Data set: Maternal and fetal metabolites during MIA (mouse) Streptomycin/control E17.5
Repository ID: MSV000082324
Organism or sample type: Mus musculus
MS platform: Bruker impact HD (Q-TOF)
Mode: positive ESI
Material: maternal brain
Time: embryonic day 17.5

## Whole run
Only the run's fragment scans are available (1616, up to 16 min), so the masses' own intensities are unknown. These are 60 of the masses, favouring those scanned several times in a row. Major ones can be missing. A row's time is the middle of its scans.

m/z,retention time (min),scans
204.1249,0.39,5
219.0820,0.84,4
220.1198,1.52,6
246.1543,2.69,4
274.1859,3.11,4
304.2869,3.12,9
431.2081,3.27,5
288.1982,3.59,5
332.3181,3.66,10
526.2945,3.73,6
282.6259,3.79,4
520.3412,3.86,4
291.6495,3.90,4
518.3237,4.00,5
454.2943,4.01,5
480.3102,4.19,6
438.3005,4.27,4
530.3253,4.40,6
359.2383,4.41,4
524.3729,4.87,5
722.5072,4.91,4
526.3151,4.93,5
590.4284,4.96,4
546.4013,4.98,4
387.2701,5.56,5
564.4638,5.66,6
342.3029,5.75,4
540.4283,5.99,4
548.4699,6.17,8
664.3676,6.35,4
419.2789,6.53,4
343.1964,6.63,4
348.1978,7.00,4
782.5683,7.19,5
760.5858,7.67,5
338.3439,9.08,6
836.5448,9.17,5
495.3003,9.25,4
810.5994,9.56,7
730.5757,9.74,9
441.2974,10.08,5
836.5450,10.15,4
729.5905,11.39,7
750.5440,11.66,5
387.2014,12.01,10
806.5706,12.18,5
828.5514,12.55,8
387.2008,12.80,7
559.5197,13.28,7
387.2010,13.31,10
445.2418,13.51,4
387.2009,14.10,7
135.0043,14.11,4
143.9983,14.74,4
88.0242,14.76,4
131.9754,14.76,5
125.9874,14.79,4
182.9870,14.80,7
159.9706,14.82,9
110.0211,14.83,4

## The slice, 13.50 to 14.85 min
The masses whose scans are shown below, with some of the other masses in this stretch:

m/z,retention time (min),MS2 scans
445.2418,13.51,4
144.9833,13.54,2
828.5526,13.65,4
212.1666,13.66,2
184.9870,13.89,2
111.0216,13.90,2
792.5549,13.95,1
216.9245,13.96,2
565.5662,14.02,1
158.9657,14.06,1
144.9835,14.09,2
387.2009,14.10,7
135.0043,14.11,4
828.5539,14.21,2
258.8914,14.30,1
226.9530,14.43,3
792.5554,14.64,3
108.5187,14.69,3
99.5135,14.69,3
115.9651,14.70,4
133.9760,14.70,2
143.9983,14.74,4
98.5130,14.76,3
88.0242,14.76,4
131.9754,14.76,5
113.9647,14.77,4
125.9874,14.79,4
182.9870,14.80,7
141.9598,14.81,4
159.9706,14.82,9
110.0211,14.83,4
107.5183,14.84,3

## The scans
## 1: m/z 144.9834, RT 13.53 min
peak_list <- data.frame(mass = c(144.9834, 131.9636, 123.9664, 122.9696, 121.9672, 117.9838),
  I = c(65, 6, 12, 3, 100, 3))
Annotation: Reads as inorganic or metal-containing ion.

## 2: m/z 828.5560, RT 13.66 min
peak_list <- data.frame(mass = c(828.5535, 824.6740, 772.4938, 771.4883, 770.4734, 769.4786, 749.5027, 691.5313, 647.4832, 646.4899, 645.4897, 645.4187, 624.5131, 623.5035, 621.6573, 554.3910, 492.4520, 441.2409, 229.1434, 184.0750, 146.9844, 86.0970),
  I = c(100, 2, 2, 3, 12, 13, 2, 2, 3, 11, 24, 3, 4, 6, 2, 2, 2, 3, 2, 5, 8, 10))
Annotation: Composition C46H80NNaO8P+; not identified further. Class: Glycerophospholipids.
Peak assignments: m/z 86.0970 C5H12N+ | m/z 146.9844 C4H4O4P+ | m/z 769.4786 C43H71NaO8P+ | m/z 770.4734 C42H70NNaO8P+ | m/z 772.4938 C42H72NNaO8P+ | m/z 828.5535 precursor

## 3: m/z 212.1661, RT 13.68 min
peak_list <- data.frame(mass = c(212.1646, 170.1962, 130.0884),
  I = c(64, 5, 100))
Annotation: Tentatively 1-(cyclohexylamino)cyclopentane-1-carboxylic acid, O=C(O)C1(NC2CCCCC2)CCCC1 (C12H21NO2, [M+H]+).
Peak assignments: m/z 130.0884 C6H12NO2+ | m/z 212.1646 precursor
Candidates for C12H21NO2 [M+H]+, with the chance of each: 1-(cyclohexylamino)cyclopentane-1-carboxylic acid, O=C(O)C1(NC2CCCCC2)CCCC1, p=0.50 | cyclohexyl piperidine-2-carboxylate, O=C(OC1CCCCC1)C1CCCCN1, p=0.04 | none of these, p=0.46

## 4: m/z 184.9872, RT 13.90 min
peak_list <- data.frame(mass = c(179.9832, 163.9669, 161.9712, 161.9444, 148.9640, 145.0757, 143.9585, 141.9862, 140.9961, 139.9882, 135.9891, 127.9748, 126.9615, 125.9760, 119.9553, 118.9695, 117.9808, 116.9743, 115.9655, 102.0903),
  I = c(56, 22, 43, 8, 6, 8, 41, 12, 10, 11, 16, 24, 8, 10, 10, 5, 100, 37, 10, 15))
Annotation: Reads as inorganic or metal-containing ion.

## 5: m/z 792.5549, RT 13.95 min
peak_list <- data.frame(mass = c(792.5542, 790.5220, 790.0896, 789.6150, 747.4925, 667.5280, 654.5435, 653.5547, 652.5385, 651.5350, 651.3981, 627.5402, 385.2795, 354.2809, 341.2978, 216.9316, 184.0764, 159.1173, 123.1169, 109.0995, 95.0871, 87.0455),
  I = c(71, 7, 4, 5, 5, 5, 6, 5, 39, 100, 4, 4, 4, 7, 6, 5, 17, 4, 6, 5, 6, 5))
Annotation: Composition C45H79NO8P+; not identified further.

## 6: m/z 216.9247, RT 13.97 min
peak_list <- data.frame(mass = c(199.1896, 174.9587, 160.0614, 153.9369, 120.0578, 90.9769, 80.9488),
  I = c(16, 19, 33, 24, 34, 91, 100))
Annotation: Reads as salt cluster ion (C2O2ClF3Na3+). A better scan would help confirm this.

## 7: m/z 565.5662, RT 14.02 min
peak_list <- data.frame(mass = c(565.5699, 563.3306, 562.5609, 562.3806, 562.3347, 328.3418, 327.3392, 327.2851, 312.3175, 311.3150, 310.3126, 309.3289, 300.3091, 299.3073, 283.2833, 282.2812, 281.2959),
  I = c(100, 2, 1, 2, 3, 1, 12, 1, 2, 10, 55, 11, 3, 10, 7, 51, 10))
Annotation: Ion C36H73N2O2+, likely [M+H]+ of C36H72N2O2; structure open. Class: Fatty Acyls.
Peak assignments: m/z 281.2959 C18H37N2+ | m/z 282.2812 C18H36NO+ | m/z 299.3073 C18H39N2O+ | m/z 309.3289 C20H41N2+ | m/z 310.3126 C20H40NO+ | m/z 327.3392 C20H43N2O+ | m/z 565.5699 precursor
Candidates for C36H72N2O2 [M+H]+, with the chance of each: N-[2-(hexadecanoylamino)ethyl]octadecanamide, CCCCCCCCCCCCCCCCCC(=O)NCCNC(=O)CCCCCCCCCCCCCCC, p=0.53 | none of these, p=0.47

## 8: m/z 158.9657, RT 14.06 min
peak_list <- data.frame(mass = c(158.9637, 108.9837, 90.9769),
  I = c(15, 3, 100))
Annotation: Reads as salt cluster ion.

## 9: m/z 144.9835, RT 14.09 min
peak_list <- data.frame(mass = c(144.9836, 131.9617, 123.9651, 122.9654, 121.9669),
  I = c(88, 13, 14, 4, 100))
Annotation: Reads as inorganic or metal-containing ion.

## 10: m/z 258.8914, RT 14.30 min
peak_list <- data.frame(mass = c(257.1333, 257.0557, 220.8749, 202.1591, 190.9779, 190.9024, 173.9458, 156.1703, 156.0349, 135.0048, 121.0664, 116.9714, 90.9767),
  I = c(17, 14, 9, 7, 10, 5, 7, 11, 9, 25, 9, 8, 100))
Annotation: Reads as salt cluster ion (CH5O4Cl2Na3K+). A better scan would help confirm this.

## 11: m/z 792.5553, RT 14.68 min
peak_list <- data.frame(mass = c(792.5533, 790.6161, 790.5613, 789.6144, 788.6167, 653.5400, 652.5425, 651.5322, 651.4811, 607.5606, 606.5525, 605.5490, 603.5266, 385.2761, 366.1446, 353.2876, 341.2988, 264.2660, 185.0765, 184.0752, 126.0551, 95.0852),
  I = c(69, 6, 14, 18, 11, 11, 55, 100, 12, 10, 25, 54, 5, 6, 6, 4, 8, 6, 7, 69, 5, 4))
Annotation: Composition C45H79NO8P+; not identified further.
Peak assignments: m/z 95.0852 C7H11+ | m/z 126.0551 C6H8NO2+ | m/z 184.0752 C5H15NO4P+ | m/z 353.2876 C25H37O+ | m/z 651.4811 C38H68O6P+ | m/z 792.5533 precursor

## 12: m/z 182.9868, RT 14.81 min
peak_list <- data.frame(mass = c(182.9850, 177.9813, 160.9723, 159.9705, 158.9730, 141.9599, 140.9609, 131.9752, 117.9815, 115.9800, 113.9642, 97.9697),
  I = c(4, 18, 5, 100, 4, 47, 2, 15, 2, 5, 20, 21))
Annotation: Reads as inorganic or metal-containing ion.

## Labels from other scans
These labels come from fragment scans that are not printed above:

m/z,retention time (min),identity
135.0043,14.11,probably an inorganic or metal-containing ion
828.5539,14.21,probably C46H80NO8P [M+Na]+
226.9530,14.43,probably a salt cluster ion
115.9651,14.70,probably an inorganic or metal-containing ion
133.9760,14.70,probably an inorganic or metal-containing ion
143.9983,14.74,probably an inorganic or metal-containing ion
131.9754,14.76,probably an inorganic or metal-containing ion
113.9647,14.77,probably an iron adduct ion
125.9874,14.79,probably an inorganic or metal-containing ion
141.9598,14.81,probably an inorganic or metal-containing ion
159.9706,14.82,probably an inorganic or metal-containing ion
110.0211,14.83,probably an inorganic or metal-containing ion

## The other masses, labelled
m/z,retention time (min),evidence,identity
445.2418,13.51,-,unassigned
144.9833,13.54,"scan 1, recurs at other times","probably an inorganic or metal-containing ion (perhaps background, or a peak's tail)"
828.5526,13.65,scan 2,C46H80NNaO8P+
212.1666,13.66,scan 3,"tentatively 1-(cyclohexylamino)cyclopentane-1-carboxylic acid, C12H21NO2 [M+H]+"
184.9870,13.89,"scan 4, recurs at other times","probably an inorganic or metal-containing ion (perhaps background, or a peak's tail)"
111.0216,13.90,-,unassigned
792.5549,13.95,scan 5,probably C45H79NO8P+
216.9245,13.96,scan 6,probably a salt cluster ion
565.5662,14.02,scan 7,probably C36H72N2O2 [M+H]+
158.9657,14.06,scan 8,probably a salt cluster ion
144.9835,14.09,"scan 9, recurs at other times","probably an inorganic or metal-containing ion (perhaps background, or a peak's tail)"
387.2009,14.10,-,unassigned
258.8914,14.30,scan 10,probably a salt cluster ion
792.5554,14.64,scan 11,C45H79NO8P+
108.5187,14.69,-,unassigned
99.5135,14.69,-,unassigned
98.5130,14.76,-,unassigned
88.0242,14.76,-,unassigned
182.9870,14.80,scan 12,probably an inorganic or metal-containing ion
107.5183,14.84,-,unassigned